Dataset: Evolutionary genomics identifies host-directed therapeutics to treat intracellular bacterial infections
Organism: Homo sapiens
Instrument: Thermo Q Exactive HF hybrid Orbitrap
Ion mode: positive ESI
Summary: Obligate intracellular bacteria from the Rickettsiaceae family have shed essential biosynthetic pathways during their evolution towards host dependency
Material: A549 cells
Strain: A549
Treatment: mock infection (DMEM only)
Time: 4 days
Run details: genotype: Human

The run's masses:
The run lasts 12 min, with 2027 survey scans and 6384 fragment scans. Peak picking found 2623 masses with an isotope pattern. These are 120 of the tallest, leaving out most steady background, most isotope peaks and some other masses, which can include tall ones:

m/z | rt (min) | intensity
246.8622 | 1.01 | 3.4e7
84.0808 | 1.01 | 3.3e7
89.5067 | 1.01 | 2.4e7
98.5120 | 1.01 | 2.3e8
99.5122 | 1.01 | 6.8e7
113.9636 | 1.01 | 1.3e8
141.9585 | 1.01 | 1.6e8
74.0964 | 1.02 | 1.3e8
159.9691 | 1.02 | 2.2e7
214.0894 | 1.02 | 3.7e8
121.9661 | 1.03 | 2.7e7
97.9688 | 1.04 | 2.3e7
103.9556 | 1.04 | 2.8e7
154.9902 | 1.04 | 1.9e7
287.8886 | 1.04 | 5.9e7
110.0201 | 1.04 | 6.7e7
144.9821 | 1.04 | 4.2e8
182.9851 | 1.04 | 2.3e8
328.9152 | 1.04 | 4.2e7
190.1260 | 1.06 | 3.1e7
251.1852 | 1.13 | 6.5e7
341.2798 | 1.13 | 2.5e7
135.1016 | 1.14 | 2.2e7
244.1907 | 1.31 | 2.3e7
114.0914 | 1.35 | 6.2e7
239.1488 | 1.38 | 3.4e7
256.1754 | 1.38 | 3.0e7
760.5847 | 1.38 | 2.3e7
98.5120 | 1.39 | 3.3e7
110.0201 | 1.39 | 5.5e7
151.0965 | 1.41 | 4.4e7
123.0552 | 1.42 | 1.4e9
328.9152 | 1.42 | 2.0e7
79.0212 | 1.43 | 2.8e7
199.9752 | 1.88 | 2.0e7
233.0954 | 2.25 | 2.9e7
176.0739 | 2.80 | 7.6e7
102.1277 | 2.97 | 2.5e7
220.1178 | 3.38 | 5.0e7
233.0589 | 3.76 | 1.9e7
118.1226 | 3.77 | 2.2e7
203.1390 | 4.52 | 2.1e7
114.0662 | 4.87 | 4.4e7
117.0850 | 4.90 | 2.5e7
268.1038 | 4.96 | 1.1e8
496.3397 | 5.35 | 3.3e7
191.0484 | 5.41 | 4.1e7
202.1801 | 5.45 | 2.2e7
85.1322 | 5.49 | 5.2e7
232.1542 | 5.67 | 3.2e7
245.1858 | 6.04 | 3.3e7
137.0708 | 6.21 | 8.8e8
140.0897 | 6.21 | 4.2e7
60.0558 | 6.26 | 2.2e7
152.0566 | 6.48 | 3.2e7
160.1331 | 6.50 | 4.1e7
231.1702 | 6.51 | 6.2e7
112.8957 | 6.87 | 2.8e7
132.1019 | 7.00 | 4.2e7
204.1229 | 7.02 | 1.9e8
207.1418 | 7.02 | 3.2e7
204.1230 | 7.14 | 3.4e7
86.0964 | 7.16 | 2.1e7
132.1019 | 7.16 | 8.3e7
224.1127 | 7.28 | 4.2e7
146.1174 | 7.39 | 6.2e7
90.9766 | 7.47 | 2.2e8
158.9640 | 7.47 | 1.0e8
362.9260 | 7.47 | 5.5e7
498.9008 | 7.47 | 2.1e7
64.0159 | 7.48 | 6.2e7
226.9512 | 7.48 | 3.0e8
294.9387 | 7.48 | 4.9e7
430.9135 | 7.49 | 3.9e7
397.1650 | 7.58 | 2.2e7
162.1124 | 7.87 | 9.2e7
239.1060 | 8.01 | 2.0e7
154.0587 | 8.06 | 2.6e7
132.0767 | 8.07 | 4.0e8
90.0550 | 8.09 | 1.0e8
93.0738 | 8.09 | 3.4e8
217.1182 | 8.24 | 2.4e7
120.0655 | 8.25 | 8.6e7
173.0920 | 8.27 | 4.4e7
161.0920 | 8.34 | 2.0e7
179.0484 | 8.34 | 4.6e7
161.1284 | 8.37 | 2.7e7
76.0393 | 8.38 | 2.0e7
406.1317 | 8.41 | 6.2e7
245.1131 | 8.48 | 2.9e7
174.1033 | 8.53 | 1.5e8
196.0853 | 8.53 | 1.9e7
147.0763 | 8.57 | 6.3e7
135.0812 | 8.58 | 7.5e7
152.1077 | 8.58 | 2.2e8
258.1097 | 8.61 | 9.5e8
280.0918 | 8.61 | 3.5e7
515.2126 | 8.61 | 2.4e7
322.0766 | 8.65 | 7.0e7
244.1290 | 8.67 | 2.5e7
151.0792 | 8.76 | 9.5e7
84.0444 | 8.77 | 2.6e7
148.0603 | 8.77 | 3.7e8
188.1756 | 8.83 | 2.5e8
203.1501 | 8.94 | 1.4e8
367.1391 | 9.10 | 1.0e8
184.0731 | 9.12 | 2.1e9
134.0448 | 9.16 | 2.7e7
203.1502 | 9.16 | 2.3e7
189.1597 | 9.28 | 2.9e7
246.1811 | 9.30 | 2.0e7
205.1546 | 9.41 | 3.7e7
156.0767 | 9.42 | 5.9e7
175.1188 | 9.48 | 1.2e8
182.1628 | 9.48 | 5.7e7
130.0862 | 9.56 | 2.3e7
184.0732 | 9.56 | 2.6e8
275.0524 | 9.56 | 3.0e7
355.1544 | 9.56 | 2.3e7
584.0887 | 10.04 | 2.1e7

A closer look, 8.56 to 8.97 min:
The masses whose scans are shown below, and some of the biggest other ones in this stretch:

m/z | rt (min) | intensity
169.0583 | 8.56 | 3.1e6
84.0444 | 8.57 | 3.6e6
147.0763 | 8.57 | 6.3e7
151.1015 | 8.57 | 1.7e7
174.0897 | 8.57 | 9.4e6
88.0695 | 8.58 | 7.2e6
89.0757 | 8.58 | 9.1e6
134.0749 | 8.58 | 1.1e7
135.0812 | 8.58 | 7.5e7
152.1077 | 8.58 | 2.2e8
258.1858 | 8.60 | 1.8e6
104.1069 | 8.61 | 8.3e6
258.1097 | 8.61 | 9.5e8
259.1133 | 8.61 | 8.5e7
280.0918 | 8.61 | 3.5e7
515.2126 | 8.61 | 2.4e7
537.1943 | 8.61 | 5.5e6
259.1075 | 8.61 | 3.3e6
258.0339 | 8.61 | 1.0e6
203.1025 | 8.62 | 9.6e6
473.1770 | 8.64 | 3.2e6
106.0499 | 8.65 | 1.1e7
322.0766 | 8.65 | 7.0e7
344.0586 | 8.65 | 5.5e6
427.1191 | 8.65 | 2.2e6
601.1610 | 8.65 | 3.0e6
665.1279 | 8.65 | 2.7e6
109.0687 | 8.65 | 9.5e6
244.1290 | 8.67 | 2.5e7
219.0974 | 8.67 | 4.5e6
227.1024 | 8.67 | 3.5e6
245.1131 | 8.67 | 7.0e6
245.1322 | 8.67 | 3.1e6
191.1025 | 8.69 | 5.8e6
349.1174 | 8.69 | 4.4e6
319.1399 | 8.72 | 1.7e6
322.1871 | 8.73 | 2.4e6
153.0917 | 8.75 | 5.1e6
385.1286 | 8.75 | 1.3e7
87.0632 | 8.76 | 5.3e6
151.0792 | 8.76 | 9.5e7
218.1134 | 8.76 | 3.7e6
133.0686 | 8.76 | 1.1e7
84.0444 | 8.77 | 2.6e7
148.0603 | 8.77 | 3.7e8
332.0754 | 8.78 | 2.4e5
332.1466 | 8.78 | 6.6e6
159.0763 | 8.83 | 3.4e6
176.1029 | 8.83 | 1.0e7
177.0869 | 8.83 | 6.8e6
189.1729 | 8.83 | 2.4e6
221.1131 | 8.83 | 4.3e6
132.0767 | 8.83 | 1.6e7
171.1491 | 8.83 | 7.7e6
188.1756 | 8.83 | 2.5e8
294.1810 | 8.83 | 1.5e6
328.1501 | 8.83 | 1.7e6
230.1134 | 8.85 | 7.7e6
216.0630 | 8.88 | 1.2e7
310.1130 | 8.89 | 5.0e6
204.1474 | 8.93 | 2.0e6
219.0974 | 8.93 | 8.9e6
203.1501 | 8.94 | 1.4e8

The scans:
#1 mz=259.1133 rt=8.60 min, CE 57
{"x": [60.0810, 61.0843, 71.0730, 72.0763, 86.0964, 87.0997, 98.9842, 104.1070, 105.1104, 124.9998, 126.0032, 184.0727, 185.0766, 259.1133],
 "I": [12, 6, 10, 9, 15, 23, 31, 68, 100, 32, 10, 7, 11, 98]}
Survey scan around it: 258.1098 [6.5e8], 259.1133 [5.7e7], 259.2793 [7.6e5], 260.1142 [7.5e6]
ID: Composition C8H21NO6P+; not identified further. Confidence 0.98. Class: Glycerophospholipids. The selected precursor is its M+1 isotope peak.

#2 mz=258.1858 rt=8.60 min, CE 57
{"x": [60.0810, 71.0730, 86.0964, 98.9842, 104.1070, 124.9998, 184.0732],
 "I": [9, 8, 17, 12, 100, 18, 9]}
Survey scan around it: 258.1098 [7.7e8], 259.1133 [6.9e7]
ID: Fragments with one fitting formula: 86.0964 C5H12N+, 60.0810 C3H10N+. Tentative formulas, best first: C17H24NO+ 0.44. The spectrum may be mixed.

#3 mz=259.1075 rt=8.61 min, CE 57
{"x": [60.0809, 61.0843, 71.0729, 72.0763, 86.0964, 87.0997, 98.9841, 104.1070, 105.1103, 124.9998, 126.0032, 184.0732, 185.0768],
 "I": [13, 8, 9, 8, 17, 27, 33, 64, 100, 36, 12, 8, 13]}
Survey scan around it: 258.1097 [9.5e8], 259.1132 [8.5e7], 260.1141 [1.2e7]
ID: Fragments with one fitting formula: 104.1070 C5H14NO+, 60.0809 C3H10N+. Often a marker: 104.1070 (choline); isomers are possible. The spectrum may be mixed.

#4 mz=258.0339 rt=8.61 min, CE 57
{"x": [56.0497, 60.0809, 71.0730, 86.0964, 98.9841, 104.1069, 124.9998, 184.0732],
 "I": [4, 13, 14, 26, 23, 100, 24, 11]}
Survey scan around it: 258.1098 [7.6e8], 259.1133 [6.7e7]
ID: No confident match or formula.

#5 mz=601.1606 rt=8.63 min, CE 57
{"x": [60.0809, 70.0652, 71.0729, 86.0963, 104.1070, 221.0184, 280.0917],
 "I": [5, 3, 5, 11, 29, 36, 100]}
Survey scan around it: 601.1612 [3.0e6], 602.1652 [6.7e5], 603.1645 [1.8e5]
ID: Fragments with one fitting formula: 104.1070 C5H14NO+, 86.0963 C5H12N+. Often a marker: 104.1070 (choline); isomers are possible.

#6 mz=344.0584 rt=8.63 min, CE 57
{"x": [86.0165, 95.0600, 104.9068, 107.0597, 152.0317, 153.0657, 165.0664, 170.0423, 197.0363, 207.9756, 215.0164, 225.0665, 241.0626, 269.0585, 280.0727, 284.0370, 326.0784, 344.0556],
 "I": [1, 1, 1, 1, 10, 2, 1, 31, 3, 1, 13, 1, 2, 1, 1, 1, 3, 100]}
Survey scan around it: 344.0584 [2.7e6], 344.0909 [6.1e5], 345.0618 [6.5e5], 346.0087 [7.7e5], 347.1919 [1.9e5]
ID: Mass differences fit C5H7NO3 to 215.0164. Fragments with one fitting formula: 153.0657 C7H9N2O2+.

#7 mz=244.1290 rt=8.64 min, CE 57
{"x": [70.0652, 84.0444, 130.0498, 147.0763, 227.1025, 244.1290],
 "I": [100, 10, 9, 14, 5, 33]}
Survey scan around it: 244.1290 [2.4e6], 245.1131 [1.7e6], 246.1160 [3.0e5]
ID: [M+H]+ of C10H17N3O4; probably Pro-Gln, NC(=O)CCC(NC(=O)C1CCCN1)C(=O)O or a near isomer. Confidence 0.83. Class: Carboxylic acids and derivatives.
Annotated peaks: 70.0652 = C4H8N+; 84.0444 = C4H6NO+; 130.0498 = C5H8NO3+; 147.0763 = C5H11N2O3+; 227.1025 = C10H15N2O4+; 244.1290 = C10H18N3O4+ (precursor)

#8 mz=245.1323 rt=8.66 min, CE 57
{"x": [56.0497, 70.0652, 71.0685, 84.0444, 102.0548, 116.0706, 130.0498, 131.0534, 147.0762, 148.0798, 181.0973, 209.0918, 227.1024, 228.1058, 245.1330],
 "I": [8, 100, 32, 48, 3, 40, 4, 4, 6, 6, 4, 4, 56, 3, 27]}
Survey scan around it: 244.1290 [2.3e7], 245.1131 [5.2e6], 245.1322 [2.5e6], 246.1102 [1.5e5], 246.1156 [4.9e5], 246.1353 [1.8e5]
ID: [M+H]+ of C10H17N3O4; probably Pro-Gln, NC(=O)CCC(NC(=O)C1CCCN1)C(=O)O or a near isomer. Confidence 0.78. Class: Carboxylic acids and derivatives. The selected precursor is its M+1 isotope peak. The spectrum may be mixed.

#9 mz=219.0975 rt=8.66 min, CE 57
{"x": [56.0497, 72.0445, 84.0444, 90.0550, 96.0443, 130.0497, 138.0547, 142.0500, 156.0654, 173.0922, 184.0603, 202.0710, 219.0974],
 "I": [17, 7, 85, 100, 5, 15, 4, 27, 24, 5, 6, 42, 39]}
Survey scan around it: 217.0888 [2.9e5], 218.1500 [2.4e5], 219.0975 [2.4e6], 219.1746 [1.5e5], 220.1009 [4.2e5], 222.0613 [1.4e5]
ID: Likely gamma-glutamyl-beta-alanine, NC(CCC(=O)NCCC(=O)O)C(=O)O (C8H14N2O5, [M+H]+). Confidence 0.78. Class: Carboxylic acids and derivatives.
Chance of each structure for C8H14N2O5 [M+H]+: gamma-glutamyl-beta-alanine, NC(CCC(=O)NCCC(=O)O)C(=O)O, p=0.78; CC(NC(=O)CCC(N)C(=O)O)C(=O)O, p=0.04; something else, p=0.18
Annotated peaks: 56.0497 = C3H6N+; 72.0445 = C3H6NO+; 84.0444 = C4H6NO+; 90.0550 = C3H8NO2+; 96.0443 = C5H6NO+; 130.0497 = C5H8NO3+; 138.0547 = C7H8NO2+; 142.0500 = C6H8NO3+; 156.0654 = C7H10NO3+; 173.0922 = C7H13N2O3+; 184.0603 = C8H10NO4+; 202.0710 = C8H12NO5+; 219.0974 = C8H15N2O5+ (precursor)

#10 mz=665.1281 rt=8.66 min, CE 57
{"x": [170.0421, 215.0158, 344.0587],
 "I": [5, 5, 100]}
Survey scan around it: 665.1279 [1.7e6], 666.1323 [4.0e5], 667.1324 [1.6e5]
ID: Ion formula probably C22H30N2NaO20+. Confidence 0.73. Class: Carboxylic acids and derivatives.
Annotated peaks: 170.0421 = C5H9NNaO4+; 215.0158 = C6H8NaO7+; 344.0587 = C11H15NNaO10+

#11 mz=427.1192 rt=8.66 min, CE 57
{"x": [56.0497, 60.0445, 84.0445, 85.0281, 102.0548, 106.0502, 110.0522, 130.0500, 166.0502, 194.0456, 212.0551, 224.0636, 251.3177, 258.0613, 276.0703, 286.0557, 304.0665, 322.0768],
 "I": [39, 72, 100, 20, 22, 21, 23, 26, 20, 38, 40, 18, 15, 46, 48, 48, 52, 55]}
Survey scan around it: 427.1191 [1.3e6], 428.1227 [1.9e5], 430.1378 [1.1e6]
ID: Fragments with one fitting formula: 130.0500 C5H8NO3+, 106.0502 C3H8NO3+, 102.0548 C4H8NO2+, 85.0281 C4H5O2+, 84.0445 C4H6NO+, 60.0445 C2H6NO+, 56.0497 C3H6N+. Often a marker: 84.0445 (glutamate or glutamine fragment); isomers are possible.

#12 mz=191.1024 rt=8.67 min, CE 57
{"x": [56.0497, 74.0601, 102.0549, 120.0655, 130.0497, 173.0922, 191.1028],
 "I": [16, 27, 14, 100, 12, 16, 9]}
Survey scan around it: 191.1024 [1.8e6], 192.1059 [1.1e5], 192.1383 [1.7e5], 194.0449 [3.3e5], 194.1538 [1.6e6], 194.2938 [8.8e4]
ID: Tentatively alanyl-threonine, CC(N)C(=O)NC(C(=O)O)C(C)O or a related isomer (C7H14N2O4, [M+H]+). Confidence 0.53. Class: Carboxylic acids and derivatives.
Annotated peaks: 56.0497 = C3H6N+; 74.0601 = C3H8NO+; 102.0549 = C4H8NO2+; 120.0655 = C4H10NO3+; 130.0497 = C5H8NO3+; 173.0922 = C7H13N2O3+; 191.1028 = C7H15N2O4+ (precursor)

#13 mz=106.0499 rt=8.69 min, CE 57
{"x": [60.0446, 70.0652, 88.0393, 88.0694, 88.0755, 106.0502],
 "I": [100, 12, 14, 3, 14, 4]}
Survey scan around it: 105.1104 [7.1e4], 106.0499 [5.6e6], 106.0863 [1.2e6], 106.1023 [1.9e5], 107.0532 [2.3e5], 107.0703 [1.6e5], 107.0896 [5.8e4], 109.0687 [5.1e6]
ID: Likely SERINE, NC(CO)C(=O)O (C3H7NO3, [M+H]+). Confidence 0.85. Class: Carboxylic acids and derivatives.
Chance of each structure for C3H7NO3 [M+H]+: SERINE, NC(CO)C(=O)O, p=0.85; something else, p=0.15
Annotated peaks: 60.0446 = C2H6NO+; 88.0393 = C3H6NO2+; 106.0502 = C3H8NO3+ (precursor)

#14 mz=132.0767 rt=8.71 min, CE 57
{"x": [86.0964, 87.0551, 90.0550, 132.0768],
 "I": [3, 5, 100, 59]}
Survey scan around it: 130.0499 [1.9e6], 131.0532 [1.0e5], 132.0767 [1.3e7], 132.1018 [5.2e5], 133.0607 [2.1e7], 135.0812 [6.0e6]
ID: Likely Creatine, CN(CC(=O)O)C(=N)N (C4H9N3O2, [M+H]+). Confidence 0.88. Class: Carboxylic acids and derivatives.
Chance of each structure for C4H9N3O2 [M+H]+: Creatine, CN(CC(=O)O)C(=N)N, p=0.88; something else, p=0.12
Annotated peaks: 87.0551 = C3H7N2O+; 90.0550 = C3H8NO2+; 132.0768 = C4H10N3O2+ (precursor)

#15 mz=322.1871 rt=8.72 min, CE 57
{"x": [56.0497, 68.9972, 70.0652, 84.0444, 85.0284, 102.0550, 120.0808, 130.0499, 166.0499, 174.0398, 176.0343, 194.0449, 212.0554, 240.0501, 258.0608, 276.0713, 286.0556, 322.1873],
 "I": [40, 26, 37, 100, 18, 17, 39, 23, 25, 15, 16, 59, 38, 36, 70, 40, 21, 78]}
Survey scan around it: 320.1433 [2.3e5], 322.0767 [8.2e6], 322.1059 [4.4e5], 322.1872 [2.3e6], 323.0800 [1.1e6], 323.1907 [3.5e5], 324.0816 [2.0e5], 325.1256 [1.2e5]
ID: Fragments with one fitting formula: 130.0499 C5H8NO3+, 120.0808 C8H10N+, 102.0550 C4H8NO2+, 85.0284 C4H5O2+, 84.0444 C4H6NO+, 70.0652 C4H8N+, 56.0497 C3H6N+. Often a marker: 120.0808 (phenylalanine immonium), 84.0444 (glutamate or glutamine fragment), 70.0652 (proline immonium); isomers are possible. The spectrum may be mixed.

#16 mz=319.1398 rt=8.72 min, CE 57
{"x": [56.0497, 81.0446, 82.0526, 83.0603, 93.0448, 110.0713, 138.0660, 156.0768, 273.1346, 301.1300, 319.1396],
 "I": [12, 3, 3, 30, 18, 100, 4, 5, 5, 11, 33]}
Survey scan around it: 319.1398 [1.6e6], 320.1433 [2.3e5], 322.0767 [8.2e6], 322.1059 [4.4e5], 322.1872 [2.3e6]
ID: Tentatively histidyltyrosine, NC(Cc1cnc[nH]1)C(=O)NC(Cc1ccc(O)cc1)C(=O)O or a related isomer (C15H18N4O4, [M+H]+). Confidence 0.52. Class: Carboxylic acids and derivatives.
Chance of each structure for C15H18N4O4 [M+H]+: histidyltyrosine, NC(Cc1cnc[nH]1)C(=O)NC(Cc1ccc(O)cc1)C(=O)O, p=0.34; something else, p=0.66
Annotated peaks: 56.0497 = C3H6N+; 83.0603 = C4H7N2+; 93.0448 = C5H5N2+; 110.0713 = C5H8N3+; 138.0660 = C6H8N3O+; 156.0768 = C6H10N3O2+; 273.1346 = C14H17N4O2+; 301.1300 = C15H17N4O3+; 319.1396 = C15H19N4O4+ (precursor)

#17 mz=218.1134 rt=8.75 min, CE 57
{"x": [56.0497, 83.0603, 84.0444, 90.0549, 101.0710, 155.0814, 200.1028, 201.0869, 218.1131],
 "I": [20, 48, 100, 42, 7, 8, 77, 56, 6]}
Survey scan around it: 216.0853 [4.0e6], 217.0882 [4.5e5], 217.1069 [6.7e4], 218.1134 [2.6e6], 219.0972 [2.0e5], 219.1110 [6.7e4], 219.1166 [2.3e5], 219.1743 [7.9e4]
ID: Tentatively H-Gln-Ala-OH, CC(NC(=O)C(N)CCC(N)=O)C(=O)O or a related isomer (C8H15N3O4, [M+H]+). Confidence 0.52. Class: Carboxylic acids and derivatives.
Annotated peaks: 56.0497 = C3H6N+; 83.0603 = C4H7N2+; 84.0444 = C4H6NO+; 90.0549 = C3H8NO2+; 101.0710 = C4H9N2O+; 155.0814 = C7H11N2O2+; 200.1028 = C8H14N3O3+; 201.0869 = C8H13N2O4+; 218.1131 = C8H16N3O4+ (precursor)

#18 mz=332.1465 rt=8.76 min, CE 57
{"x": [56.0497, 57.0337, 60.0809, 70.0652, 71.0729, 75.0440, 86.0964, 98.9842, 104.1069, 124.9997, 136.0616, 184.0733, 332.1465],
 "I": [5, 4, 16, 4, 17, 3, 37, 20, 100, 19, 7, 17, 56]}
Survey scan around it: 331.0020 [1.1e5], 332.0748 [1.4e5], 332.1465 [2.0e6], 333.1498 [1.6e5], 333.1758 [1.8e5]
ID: Ion C11H27NO8P+, likely [M+H]+ of C11H26NO8P; structure open. Confidence 0.83.
Chance of each structure for C11H26NO8P [M+H]+: C[N+](C)(C)CCOP(=O)([O-])OCC(O)COCC(O)CO (in silico), p=0.17; something else, p=0.83
Annotated peaks: 56.0497 = C3H6N+; 57.0337 = C3H5O+; 60.0809 = C3H10N+; 86.0964 = C5H12N+; 98.9842 = H4O4P+; 104.1069 = C5H14NO+; 124.9997 = C2H6O4P+; 184.0733 = C5H15NO4P+; 332.1465 = C11H27NO8P+ (precursor)

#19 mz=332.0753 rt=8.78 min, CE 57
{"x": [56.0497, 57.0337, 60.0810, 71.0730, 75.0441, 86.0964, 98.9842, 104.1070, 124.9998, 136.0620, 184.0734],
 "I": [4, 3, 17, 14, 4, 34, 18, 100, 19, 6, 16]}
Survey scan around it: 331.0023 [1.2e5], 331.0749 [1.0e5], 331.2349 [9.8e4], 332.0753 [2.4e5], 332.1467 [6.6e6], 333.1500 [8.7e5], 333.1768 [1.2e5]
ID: Tentative formulas, best first: C10H15N5O6P+ 0.89. Top candidate: [M+H]+ of C10H14N5O6P. If C10H15N5O6P+: fragment formulas: 136.0620 C5H6N5+, 124.9998 C2H6O4P+, 98.9842 H4O4P+, 86.0964 C5H12N+, 60.0810 C3H10N+. The spectrum may be mixed.

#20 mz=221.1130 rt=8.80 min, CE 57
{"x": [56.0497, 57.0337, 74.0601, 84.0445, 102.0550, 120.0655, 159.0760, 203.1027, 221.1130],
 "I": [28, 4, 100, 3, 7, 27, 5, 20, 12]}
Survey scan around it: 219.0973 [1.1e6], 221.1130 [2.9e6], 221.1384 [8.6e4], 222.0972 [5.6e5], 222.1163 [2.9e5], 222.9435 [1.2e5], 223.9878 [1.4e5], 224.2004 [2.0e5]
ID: Tentatively threonyl-threonine, CC(O)C(N)C(=O)NC(C(=O)O)C(C)O or a related isomer (C8H16N2O5, [M+H]+). Confidence 0.67. Class: Carboxylic acids and derivatives.
Annotated peaks: 56.0497 = C3H6N+; 74.0601 = C3H8NO+; 102.0550 = C4H8NO2+; 120.0655 = C4H10NO3+; 159.0760 = C6H11N2O3+; 203.1027 = C8H15N2O4+; 221.1130 = C8H17N2O5+ (precursor)

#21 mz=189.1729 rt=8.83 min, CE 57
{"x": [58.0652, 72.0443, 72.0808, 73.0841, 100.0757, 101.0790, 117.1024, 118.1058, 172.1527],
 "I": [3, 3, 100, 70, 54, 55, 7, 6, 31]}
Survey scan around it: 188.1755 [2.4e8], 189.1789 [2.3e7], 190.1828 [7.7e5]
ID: Fragments with one fitting formula: 117.1024 C5H13N2O+, 100.0757 C5H10NO+, 72.0808 C4H10N+. The spectrum may be mixed.

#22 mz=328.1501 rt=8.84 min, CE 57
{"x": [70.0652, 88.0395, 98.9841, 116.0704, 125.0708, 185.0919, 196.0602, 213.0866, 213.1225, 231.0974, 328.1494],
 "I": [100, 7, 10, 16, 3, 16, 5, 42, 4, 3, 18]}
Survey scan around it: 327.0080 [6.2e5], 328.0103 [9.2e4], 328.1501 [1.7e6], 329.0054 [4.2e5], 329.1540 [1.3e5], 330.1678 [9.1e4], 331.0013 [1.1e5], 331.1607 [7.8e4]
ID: Tentatively Pro-Asp-Pro, O=C(O)CC(NC(=O)C1CCCN1)C(=O)N1CCCC1C(=O)O or a related isomer (C14H21N3O6, [M+H]+). Confidence 0.60.
Annotated peaks: 70.0652 = C4H8N+; 88.0395 = C3H6NO2+; 116.0704 = C5H10NO2+; 185.0919 = C8H13N2O3+; 196.0602 = C9H10NO4+; 213.0866 = C9H13N2O4+; 328.1494 = C14H22N3O6+ (precursor)

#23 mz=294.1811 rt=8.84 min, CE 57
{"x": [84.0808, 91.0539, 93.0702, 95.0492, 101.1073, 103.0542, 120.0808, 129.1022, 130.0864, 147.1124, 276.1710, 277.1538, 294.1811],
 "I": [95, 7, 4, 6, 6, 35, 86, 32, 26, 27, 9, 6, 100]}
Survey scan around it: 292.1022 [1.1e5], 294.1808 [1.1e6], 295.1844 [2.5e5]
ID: [M+H]+ of C15H23N3O3; probably phenylalanyllysine, NCCCCC(NC(=O)C(N)Cc1ccccc1)C(=O)O or a near isomer. Confidence 0.74. Class: Carboxylic acids and derivatives.
Annotated peaks: 84.0808 = C5H10N+; 91.0539 = C7H7+; 93.0702 = C7H9+; 95.0492 = C6H7O+; 101.1073 = C5H13N2+; 103.0542 = C8H7+; 120.0808 = C8H10N+; 129.1022 = C6H13N2O+; 130.0864 = C6H12NO2+; 147.1124 = C6H15N2O2+; 276.1710 = C15H22N3O2+; 277.1538 = C15H21N2O3+; 294.1811 = C15H24N3O3+ (precursor)

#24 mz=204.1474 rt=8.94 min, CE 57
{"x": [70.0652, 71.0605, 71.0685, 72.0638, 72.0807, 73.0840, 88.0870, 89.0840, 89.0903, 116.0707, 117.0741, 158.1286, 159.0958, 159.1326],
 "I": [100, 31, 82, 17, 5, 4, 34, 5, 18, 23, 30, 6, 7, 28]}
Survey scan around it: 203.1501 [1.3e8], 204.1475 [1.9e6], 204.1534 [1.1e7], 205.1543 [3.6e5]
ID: Fragments with one fitting formula: 88.0870 C3H10N3+, 71.0605 C3H7N2+, 70.0652 C4H8N+. Often a marker: 70.0652 (proline immonium); isomers are possible. The spectrum may be mixed.

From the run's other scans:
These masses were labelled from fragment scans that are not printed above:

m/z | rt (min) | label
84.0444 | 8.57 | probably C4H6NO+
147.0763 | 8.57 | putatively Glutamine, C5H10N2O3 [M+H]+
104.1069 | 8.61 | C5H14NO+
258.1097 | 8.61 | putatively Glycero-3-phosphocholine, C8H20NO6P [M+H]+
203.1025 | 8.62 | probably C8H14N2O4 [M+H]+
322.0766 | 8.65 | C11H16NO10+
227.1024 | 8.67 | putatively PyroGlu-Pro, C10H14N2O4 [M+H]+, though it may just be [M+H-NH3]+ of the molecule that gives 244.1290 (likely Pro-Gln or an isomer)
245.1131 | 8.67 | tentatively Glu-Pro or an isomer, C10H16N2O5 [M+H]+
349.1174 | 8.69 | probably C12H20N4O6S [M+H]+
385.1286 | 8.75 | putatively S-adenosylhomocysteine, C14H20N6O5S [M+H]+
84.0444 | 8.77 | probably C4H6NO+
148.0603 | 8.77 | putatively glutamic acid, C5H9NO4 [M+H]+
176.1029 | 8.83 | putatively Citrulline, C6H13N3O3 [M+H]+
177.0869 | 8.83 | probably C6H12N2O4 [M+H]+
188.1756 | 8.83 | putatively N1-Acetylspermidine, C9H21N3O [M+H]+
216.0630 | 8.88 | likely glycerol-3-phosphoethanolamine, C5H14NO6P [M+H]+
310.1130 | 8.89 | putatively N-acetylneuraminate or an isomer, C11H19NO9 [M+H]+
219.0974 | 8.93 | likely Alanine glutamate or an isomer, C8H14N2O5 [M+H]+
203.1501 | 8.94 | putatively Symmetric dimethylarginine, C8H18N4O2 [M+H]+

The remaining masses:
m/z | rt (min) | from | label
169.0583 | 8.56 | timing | probably [M+Na]+ of the molecule that gives 147.0763 (putatively Glutamine)
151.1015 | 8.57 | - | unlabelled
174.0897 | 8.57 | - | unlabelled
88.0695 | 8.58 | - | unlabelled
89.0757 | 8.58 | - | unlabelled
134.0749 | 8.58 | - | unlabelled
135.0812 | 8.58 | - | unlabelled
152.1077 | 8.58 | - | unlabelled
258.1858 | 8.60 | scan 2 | unlabelled
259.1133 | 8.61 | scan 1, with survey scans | probably an isotope peak of 258.1097
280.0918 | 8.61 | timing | probably [M+Na]+ of the molecule that gives 258.1097 (putatively Glycero-3-phosphocholine)
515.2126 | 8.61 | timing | probably [2M+H]+ of the molecule that gives 258.1097 (putatively Glycero-3-phosphocholine)
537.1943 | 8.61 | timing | probably [2M+Na]+ of the molecule that gives 258.1097 (putatively Glycero-3-phosphocholine)
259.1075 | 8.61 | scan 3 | unlabelled
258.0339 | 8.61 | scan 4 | unlabelled
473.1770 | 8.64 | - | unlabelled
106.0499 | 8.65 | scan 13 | likely SERINE, C3H7NO3 [M+H]+
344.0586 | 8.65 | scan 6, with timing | probably [M+Na]+ of the molecule that gives 322.0766 (C11H15NO10)
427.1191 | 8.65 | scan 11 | unlabelled
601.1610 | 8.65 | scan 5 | unlabelled
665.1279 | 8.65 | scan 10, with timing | probably [2M+Na]+ of the molecule that gives 322.0766 (C11H15NO10)
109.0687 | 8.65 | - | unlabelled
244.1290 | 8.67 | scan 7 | likely Pro-Gln or an isomer, C10H17N3O4 [M+H]+
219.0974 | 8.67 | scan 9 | likely gamma-glutamyl-beta-alanine, C8H14N2O5 [M+H]+
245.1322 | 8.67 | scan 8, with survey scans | probably an isotope peak of 244.1290
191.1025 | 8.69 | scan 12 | tentatively alanyl-threonine or an isomer, C7H14N2O4 [M+H]+
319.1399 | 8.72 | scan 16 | tentatively histidyltyrosine or an isomer, C15H18N4O4 [M+H]+
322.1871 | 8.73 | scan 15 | unlabelled
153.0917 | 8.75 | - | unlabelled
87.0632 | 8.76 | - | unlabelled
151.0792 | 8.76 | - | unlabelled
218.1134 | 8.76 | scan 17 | tentatively H-Gln-Ala-OH or an isomer, C8H15N3O4 [M+H]+
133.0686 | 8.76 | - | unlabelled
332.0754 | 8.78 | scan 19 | unlabelled
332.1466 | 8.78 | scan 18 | probably C11H26NO8P [M+H]+
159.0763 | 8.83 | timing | probably [M+H-NH3]+ of the molecule that gives 176.1029 (putatively Citrulline)
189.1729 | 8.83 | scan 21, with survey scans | probably an isotope peak of 188.1756
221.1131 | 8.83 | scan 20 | tentatively threonyl-threonine or an isomer, C8H16N2O5 [M+H]+
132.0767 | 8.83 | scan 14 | likely Creatine, C4H9N3O2 [M+H]+
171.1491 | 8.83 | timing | probably [M+H-NH3]+ of the molecule that gives 188.1756 (putatively N1-Acetylspermidine)
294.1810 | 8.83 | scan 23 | likely phenylalanyllysine or an isomer, C15H23N3O3 [M+H]+
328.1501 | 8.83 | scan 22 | tentatively Pro-Asp-Pro or an isomer, C14H21N3O6 [M+H]+
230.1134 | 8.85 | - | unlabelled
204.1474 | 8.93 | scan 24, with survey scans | probably an isotope peak of 203.1501

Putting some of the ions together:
- At 8.57 min, 2 masses probably come from one molecule, putatively Glutamine (C5H10N2O3): 147.0763 [M+H]+ and 169.0583 [M+Na]+.
- At 8.61 min, 4 masses probably come from one molecule, putatively Glycero-3-phosphocholine (C8H20NO6P): 258.1097 [M+H]+, 280.0918 [M+Na]+, 515.2126 [2M+H]+ and 537.1943 [2M+Na]+.
- At 8.65 min, 3 masses probably come from one molecule, C11H15NO10: 322.0766 [M+H]+, 344.0586 [M+Na]+ and 665.1279 [2M+Na]+.
- At 8.83 min, 2 masses probably come from one molecule, putatively Citrulline (C6H13N3O3): 176.1029 [M+H]+ and 159.0763 [M+H-NH3]+.
- At 8.83 min, 2 masses probably come from one molecule, putatively N1-Acetylspermidine (C9H21N3O): 188.1756 [M+H]+ and 171.1491 [M+H-NH3]+.